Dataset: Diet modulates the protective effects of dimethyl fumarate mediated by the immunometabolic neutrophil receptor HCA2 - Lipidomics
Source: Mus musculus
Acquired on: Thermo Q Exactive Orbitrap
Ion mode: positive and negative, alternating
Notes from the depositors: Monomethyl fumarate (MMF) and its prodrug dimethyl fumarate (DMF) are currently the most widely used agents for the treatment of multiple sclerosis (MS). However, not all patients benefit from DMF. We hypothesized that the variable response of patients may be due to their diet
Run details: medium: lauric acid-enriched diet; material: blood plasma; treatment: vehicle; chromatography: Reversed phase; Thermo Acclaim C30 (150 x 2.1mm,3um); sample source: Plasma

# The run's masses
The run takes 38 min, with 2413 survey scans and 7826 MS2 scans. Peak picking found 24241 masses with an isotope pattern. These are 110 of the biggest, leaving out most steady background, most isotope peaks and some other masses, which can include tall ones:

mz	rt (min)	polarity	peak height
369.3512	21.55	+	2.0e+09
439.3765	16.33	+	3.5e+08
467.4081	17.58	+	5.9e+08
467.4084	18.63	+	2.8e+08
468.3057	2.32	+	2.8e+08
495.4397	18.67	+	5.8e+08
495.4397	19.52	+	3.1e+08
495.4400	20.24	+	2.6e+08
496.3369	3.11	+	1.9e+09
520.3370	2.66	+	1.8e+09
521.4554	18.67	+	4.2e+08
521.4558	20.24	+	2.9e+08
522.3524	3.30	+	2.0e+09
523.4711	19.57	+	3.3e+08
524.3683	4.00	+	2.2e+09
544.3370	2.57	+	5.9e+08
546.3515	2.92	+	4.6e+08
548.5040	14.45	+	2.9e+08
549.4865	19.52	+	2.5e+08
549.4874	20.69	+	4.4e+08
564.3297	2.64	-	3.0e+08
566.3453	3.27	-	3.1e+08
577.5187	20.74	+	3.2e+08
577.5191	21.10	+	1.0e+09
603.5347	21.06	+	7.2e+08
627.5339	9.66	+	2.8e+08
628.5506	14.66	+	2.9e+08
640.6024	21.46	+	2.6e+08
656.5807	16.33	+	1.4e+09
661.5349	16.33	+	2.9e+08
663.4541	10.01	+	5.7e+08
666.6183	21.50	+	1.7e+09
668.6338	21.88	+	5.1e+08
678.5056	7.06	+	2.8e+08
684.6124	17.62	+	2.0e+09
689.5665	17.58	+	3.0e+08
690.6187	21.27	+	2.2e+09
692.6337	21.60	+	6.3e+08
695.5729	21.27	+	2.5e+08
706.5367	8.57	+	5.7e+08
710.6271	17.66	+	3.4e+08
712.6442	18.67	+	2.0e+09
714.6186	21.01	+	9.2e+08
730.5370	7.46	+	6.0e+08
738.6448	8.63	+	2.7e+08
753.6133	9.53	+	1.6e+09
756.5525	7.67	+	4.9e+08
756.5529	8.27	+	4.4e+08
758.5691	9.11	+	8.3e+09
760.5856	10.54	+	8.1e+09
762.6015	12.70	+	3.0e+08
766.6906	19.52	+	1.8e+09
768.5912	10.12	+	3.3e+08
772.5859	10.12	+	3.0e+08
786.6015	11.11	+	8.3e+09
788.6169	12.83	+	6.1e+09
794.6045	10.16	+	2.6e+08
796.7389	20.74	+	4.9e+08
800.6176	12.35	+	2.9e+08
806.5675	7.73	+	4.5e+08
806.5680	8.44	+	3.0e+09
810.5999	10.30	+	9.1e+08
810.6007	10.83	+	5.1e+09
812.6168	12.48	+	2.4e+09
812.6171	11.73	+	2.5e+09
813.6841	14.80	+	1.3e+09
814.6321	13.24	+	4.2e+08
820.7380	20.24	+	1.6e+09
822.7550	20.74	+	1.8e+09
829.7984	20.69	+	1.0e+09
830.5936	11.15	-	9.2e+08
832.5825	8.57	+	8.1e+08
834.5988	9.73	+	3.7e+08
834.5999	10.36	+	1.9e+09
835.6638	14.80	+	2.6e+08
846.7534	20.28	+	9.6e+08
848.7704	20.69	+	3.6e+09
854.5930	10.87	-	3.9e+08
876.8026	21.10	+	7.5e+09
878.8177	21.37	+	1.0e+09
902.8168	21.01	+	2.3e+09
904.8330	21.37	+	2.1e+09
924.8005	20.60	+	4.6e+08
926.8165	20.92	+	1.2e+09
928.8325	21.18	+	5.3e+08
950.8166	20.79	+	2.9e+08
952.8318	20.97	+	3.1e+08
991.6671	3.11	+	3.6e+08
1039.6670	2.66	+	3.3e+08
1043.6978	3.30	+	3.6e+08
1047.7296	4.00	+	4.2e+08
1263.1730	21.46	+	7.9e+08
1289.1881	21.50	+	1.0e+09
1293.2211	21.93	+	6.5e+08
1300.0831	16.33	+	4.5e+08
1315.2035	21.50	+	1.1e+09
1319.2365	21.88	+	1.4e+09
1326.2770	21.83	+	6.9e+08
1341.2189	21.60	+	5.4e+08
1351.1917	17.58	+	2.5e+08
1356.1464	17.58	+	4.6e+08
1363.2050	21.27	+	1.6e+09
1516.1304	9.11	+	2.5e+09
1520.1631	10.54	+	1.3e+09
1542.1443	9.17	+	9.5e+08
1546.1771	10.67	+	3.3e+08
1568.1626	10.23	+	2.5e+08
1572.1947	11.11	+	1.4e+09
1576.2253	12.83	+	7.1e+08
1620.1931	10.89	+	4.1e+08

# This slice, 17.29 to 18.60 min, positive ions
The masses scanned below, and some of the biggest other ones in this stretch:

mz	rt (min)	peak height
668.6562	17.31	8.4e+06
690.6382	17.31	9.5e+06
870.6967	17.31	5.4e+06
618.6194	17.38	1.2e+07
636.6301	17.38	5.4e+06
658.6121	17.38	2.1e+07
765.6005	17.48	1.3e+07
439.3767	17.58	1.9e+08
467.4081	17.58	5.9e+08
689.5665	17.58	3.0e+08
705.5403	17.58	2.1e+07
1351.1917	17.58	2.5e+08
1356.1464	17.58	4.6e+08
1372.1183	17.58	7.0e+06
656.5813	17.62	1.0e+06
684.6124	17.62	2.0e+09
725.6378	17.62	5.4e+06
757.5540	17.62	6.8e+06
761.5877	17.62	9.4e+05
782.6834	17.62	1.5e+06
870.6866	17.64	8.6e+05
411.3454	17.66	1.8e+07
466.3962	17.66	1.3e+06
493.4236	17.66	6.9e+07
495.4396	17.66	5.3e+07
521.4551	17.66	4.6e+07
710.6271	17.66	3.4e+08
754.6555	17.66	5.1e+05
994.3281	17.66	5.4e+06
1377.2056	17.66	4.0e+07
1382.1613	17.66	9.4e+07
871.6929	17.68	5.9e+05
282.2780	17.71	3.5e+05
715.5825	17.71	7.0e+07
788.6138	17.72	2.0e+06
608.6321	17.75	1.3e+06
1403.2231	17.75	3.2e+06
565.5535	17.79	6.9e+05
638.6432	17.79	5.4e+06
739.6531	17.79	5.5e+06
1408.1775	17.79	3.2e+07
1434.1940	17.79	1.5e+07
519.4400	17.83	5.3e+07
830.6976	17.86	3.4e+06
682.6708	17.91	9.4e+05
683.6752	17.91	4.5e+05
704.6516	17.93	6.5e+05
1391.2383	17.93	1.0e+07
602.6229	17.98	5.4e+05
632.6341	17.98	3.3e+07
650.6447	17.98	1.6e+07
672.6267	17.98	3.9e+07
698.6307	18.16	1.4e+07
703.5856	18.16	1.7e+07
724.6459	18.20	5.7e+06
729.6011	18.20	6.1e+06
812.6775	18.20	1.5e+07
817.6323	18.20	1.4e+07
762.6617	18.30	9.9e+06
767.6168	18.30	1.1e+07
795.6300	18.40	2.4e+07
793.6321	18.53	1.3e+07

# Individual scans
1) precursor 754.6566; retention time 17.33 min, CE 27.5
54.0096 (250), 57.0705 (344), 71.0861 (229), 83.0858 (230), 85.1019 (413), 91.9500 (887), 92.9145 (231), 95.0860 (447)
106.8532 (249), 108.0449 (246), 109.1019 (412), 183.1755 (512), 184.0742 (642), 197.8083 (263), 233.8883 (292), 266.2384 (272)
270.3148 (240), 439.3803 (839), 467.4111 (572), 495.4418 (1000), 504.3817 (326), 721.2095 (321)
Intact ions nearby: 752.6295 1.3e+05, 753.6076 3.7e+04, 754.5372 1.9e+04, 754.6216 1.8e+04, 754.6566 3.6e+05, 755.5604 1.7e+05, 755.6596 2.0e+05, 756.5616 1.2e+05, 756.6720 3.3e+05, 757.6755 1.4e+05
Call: Small ions: 109.1019 C8H13+, 95.0860 C7H11+, 85.1019 C6H13+, 83.0858 C6H11+, 71.0861 C5H11+, 57.0705 C4H9+. No confident formula. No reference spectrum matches.

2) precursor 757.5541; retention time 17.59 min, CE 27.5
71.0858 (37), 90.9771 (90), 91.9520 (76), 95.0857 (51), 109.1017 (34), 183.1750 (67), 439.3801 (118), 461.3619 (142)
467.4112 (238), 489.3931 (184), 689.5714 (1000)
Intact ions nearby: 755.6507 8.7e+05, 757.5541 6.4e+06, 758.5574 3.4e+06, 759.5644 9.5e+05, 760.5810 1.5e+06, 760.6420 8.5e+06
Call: Small ions: 95.0857 C7H11+. Ranked ion formulas (unconfirmed): C44H78NaO8+ 0.10. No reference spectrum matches.

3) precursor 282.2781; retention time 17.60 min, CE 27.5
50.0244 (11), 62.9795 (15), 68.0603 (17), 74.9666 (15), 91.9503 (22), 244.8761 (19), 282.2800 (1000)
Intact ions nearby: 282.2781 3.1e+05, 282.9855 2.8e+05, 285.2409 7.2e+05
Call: Tentative composition C18H36NO+.

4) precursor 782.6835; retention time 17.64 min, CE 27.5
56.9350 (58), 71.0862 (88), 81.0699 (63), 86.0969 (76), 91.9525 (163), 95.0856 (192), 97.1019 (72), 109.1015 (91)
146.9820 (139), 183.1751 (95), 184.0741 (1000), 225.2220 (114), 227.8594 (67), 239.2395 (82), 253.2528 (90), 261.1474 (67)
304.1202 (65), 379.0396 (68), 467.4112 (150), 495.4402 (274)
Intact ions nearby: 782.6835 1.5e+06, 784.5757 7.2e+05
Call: Small ions: 109.1015 C8H13+, 97.1019 C7H13+, 95.0856 C7H11+, 86.0969 C5H12N+, 81.0699 C6H9+, 71.0862 C5H11+. No confident formula. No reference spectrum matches.

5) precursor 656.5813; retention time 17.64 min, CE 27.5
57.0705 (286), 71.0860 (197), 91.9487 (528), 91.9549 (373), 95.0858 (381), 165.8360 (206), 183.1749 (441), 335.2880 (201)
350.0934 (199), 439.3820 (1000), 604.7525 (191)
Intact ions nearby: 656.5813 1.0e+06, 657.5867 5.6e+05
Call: [M+NH4]+ of TG 36:0, C39H74O6 (rule-based lipid annotation).
Assigned peaks:
  439.3820 C27H51O4+
  183.1749 C12H23O+
  95.0858 C7H11+
  71.0860 C5H11+
  57.0705 C4H9+

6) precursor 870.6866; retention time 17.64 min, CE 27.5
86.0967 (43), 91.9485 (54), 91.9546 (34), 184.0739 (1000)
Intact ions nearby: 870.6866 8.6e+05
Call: Likely the lipid PC 42:2 (C50H96NO8P, [M+H]+). This scan alone may not settle the call. Estimated probability 0.82.
Assigned peaks:
  184.0739 C5H15NO4P+
  86.0967 C5H12N+

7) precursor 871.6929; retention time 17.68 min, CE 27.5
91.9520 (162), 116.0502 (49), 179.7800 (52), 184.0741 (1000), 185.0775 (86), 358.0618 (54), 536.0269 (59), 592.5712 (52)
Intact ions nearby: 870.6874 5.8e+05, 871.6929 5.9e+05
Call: Likely the lipid PC 42:2 (C50H96NO8P, [M+H]+). The selected precursor is its M+1 isotope peak. Estimated probability 0.82.

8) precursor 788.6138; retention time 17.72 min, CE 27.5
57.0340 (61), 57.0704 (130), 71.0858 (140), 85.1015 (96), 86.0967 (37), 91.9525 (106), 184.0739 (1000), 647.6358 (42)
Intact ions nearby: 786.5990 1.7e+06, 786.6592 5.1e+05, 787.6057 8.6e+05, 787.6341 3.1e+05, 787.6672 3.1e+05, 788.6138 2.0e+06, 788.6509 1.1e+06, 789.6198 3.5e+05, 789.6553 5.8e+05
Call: Level 3: PC 36:1 | C44H86NO8P | [M+H]+.
Assigned peaks:
  647.6358 C43H83O3+
  184.0739 C5H15NO4P+
  85.1015 C6H13+
  71.0858 C5H11+
  57.0704 C4H9+
  57.0340 C3H5O+

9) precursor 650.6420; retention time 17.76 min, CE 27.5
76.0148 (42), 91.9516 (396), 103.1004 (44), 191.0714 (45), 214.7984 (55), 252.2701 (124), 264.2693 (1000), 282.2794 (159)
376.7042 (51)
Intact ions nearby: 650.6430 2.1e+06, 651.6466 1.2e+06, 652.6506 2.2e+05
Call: ceramide; Cer 18:1;O2/24:0; C42H83NO3; [M+H]+. Double-bond positions are not determined.
Assigned peaks:
  282.2794 C18H36NO+
  264.2693 C18H34N+
  252.2701 C17H34N+

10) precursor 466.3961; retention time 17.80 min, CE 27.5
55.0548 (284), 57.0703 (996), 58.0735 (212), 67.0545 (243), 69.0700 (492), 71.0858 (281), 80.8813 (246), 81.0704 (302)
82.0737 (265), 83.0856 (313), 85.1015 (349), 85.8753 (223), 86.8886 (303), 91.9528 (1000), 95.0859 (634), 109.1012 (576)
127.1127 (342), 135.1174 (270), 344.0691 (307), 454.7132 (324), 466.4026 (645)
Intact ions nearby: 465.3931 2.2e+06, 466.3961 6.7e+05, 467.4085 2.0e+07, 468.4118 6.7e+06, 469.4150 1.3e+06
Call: Small ions: 135.1174 C10H15+, 95.0859 C7H11+, 85.1015 C6H13+, 83.0856 C6H11+, 81.0704 C6H9+, 71.0858 C5H11+, 69.0700 C5H9+, 67.0545 C5H7+, 57.0703 C4H9+, 55.0548 C4H7+. No confident formula. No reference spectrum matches.

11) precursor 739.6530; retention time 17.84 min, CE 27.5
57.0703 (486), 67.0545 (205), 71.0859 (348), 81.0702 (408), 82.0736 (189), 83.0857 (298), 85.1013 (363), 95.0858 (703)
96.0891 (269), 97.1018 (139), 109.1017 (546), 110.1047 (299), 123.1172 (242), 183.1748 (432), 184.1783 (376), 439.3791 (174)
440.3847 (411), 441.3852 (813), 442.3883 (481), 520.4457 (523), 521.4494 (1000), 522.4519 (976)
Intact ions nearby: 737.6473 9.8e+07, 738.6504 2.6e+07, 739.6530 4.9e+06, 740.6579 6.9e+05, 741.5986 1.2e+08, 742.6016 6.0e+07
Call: Small ions: 123.1172 C9H15+, 109.1017 C8H13+, 97.1018 C7H13+, 95.0858 C7H11+, 85.1013 C6H13+, 83.0857 C6H11+, 81.0702 C6H9+, 71.0859 C5H11+, 67.0545 C5H7+, 57.0703 C4H9+. No confident formula. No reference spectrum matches.

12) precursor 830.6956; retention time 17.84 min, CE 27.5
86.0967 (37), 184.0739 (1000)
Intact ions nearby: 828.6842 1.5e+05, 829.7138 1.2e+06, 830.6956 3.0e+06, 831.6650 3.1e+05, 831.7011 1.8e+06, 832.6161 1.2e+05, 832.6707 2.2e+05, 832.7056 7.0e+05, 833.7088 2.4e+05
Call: Likely the lipid PC O-40:1 (C48H96NO7P, [M+H]+). Estimated probability 0.85.
Assigned peaks:
  184.0739 C5H15NO4P+

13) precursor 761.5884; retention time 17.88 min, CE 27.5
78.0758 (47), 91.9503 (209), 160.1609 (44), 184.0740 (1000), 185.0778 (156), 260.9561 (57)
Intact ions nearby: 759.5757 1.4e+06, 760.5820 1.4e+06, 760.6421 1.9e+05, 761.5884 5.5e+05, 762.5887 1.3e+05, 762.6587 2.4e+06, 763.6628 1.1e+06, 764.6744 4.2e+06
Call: [M+H]+ of PC 34:1, C42H82NO8P. The selected precursor is its M+1 isotope peak. Estimated probability 0.93.

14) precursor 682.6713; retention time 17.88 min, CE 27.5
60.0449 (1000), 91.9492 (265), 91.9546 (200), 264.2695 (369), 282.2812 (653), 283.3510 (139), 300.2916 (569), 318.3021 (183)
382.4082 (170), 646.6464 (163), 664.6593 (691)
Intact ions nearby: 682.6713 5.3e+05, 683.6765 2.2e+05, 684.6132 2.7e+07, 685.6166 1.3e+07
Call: A weak lead: Cer 43:0;O3, C43H87NO4, [M+H]+. Estimated probability 0.68.
Assigned peaks:
  664.6593 C43H86NO3+
  646.6464 C43H84NO2+
  382.4082 C25H52NO+
  318.3021 C18H40NO3+
  300.2916 C18H38NO2+
  282.2812 C18H36NO+
  264.2695 C18H34N+
  60.0449 C2H6NO+

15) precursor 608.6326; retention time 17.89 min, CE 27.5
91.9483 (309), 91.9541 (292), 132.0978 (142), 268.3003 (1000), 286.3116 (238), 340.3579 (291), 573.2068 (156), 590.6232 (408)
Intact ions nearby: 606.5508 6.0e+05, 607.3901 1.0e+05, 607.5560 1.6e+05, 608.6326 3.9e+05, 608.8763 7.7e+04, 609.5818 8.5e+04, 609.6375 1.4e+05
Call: Ion C40H82NO2+, likely [M+H]+ of C40H81NO2; structure open. Estimated probability 0.95. Class: Fatty Acyls.
Assigned peaks:
  590.6232 C40H80NO+
  340.3579 C22H46NO+
  286.3116 C18H40NO+
  268.3003 C18H38N+

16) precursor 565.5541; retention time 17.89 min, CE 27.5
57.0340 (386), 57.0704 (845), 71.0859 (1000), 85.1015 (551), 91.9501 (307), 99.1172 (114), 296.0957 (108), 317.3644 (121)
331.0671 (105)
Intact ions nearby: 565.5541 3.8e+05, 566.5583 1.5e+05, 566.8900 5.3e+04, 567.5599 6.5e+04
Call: Ranked ion formulas (unconfirmed): C37H73O3+ 0.82. The first would be C37H72O3 as [M+H]+. If C37H73O3+: peaks explained: 99.1172 C7H15+, 85.1015 C6H13+, 71.0859 C5H11+, 57.0704 C4H9+, 57.0340 C3H5O+. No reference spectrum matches.

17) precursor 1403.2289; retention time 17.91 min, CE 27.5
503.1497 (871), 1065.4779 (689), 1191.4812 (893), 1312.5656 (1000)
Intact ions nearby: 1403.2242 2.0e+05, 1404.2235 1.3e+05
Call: Tentative composition C86H164NO12+. This ion alone may not settle the call. Much of the strong signal is not assigned to this ion.

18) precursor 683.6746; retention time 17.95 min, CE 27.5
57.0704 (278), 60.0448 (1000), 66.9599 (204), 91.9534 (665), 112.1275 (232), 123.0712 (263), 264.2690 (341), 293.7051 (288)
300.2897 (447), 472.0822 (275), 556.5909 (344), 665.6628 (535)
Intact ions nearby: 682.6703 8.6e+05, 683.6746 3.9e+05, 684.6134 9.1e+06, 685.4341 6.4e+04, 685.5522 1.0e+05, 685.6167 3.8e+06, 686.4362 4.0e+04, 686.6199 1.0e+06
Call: Tentative composition C43H88NO4+. The selected precursor is its M+1 isotope peak.

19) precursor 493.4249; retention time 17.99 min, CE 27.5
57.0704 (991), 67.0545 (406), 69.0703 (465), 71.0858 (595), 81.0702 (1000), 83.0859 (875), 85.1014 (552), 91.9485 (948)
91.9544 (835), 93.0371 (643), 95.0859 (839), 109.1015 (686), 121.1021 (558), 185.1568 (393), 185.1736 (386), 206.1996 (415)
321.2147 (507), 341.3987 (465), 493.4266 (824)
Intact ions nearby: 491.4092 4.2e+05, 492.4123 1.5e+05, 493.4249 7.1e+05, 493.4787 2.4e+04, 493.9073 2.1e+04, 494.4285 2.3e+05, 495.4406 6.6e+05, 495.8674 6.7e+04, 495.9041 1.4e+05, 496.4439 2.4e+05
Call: Tentative composition C31H57O4+.
Assigned peaks:
  493.4266 C31H57O4+ precursor
  121.1021 C9H13+
  109.1015 C8H13+
  95.0859 C7H11+
  85.1014 C6H13+
  83.0859 C6H11+
  81.0702 C6H9+
  71.0858 C5H11+
  69.0703 C5H9+
  67.0545 C5H7+
  57.0704 C4H9+

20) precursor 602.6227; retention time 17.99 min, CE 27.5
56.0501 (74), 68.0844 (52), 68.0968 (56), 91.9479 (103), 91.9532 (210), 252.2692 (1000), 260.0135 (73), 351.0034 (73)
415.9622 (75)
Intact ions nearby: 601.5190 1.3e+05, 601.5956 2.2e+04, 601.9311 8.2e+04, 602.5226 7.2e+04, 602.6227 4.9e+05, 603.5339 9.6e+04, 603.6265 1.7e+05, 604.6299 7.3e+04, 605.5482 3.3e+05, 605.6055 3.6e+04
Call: Tentative composition C41H80NO+. This ion alone may not settle the call. Estimated probability 0.73.
Assigned peaks:
  252.2692 C17H34N+
  56.0501 C3H6N+

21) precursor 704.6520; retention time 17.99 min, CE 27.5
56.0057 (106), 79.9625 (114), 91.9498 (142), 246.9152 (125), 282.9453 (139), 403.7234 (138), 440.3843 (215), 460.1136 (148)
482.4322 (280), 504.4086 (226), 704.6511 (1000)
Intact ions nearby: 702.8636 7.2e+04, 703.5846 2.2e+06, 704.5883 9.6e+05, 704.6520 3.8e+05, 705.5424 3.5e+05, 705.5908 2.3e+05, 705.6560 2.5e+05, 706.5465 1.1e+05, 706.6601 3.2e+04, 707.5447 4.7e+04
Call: Appears at about the same time as scan 14, and together they fit one molecule, C43H87NO4, as [M+H]+ there and [M+Na]+ here. The ion is then C43H87NNaO4+.

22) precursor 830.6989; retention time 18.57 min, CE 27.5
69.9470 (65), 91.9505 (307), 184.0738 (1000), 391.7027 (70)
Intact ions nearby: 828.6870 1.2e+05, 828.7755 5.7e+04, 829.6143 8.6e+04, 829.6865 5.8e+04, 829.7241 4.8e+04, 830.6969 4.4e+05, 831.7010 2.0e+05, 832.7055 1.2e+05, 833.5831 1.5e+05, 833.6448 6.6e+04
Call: Likely the lipid PC O-40:1 (C48H96NO7P, [M+H]+). Estimated probability 0.81.
Assigned peaks:
  184.0738 C5H15NO4P+

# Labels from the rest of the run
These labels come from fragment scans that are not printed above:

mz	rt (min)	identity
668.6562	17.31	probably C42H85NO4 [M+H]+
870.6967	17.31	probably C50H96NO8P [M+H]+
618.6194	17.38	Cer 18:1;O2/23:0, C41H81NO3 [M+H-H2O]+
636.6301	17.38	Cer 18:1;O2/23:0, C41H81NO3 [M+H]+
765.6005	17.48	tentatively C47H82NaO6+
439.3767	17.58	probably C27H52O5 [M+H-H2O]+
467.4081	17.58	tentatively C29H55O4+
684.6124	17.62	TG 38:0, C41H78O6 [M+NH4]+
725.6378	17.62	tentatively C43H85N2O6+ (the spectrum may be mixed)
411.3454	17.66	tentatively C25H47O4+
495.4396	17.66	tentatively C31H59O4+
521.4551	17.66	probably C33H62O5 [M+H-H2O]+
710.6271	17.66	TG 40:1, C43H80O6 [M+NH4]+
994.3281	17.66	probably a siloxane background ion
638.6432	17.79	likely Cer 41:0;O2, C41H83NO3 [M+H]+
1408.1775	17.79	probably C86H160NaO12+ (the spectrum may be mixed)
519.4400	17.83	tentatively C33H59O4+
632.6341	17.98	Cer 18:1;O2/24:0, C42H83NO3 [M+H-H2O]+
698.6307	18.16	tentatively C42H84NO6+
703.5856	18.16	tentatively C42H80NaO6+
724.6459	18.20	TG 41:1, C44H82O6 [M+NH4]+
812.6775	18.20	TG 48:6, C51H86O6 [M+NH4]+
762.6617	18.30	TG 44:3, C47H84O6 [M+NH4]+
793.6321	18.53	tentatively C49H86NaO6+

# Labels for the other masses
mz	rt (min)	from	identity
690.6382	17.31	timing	probably [M+Na]+ of the molecule that gives 668.6562 (C42H85NO4)
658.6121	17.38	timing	probably [M+Na]+ of the molecule that gives 636.6301 (Cer 18:1;O2/23:0)
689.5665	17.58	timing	probably [M+Na]+ of the molecule that gives 684.6124 (TG 38:0)
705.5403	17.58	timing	probably [M+K]+ of the molecule that gives 684.6124 (TG 38:0)
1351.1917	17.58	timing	probably [2M+NH4]+ of the molecule that gives 684.6124 (TG 38:0)
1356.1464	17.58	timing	probably [2M+Na]+ of the molecule that gives 684.6124 (TG 38:0)
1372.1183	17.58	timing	probably [2M+K]+ of the molecule that gives 684.6124 (TG 38:0)
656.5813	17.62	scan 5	TG 36:0, C39H74O6 [M+NH4]+
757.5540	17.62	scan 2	no label
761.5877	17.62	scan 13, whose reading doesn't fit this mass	no label
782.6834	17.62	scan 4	no label
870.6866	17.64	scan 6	likely PC 42:2, C50H96NO8P [M+H]+
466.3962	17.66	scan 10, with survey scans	probably an isotope peak of 465.3927
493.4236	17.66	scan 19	tentatively C31H57O4+
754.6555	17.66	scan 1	no label
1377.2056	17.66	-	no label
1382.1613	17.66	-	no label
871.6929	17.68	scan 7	perhaps an isotope peak of C50H97NO8P+
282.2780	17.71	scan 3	tentatively C18H36NO+
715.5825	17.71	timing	probably [M+Na]+ of the molecule that gives 710.6271 (TG 40:1)
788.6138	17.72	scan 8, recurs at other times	PC 36:1, C44H86NO8P [M+H]+ (perhaps background, or a peak's tail)
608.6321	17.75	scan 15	probably C40H81NO2 [M+H]+
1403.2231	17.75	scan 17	tentatively C86H164NO12+ (the spectrum may be mixed)
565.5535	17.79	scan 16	no label
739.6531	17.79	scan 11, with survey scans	probably an isotope peak of 736.6443
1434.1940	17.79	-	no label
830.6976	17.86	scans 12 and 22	likely PC O-40:1, C48H96NO7P [M+H]+
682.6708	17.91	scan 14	tentatively Cer 43:0;O3, C43H87NO4 [M+H]+
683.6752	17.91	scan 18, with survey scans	probably an isotope peak of 682.6708
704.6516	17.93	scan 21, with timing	probably [M+Na]+ of the molecule that gives 682.6708 (tentatively Cer 43:0;O3)
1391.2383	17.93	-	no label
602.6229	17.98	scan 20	tentatively C41H80NO+
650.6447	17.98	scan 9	Cer 18:1;O2/24:0, C42H83NO3 [M+H]+
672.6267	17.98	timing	probably [M+Na]+ of the molecule that gives 650.6447 (Cer 18:1;O2/24:0)
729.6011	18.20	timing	probably [M+Na]+ of the molecule that gives 724.6459 (TG 41:1)
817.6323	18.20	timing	probably [M+Na]+ of the molecule that gives 812.6775 (TG 48:6)
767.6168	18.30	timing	probably [M+Na]+ of the molecule that gives 762.6617 (TG 44:3)
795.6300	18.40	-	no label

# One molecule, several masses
- At 17.31 min, 2 masses probably come from one molecule, C42H85NO4: 668.6562 [M+H]+ and 690.6382 [M+Na]+.
- At 17.38 min, 2 masses probably come from one molecule, Cer 18:1;O2/23:0 (C41H81NO3): 636.6301 [M+H]+ and 658.6121 [M+Na]+.
- At 17.62 min, 6 masses probably come from one molecule, TG 38:0 (C41H78O6): 684.6124 [M+NH4]+, 689.5665 [M+Na]+, 705.5403 [M+K]+, 1356.1464 [2M+Na]+, 1351.1917 [2M+NH4]+ and 1372.1183 [2M+K]+.
- At 17.66 min, 2 masses probably come from one molecule, TG 40:1 (C43H80O6): 710.6271 [M+NH4]+ and 715.5825 [M+Na]+.
- At 17.91 min, 2 masses probably come from one molecule, tentatively Cer 43:0;O3 (C43H87NO4): 682.6708 [M+H]+ and 704.6516 [M+Na]+.
- At 17.98 min, 2 masses probably come from one molecule, Cer 18:1;O2/24:0 (C42H83NO3): 650.6447 [M+H]+ and 672.6267 [M+Na]+.
- At 18.20 min, 2 masses probably come from one molecule, TG 48:6 (C51H86O6): 812.6775 [M+NH4]+ and 817.6323 [M+Na]+.
- At 18.20 min, 2 masses probably come from one molecule, TG 41:1 (C44H82O6): 724.6459 [M+NH4]+ and 729.6011 [M+Na]+.
- At 18.30 min, 2 masses probably come from one molecule, TG 44:3 (C47H84O6): 762.6617 [M+NH4]+ and 767.6168 [M+Na]+.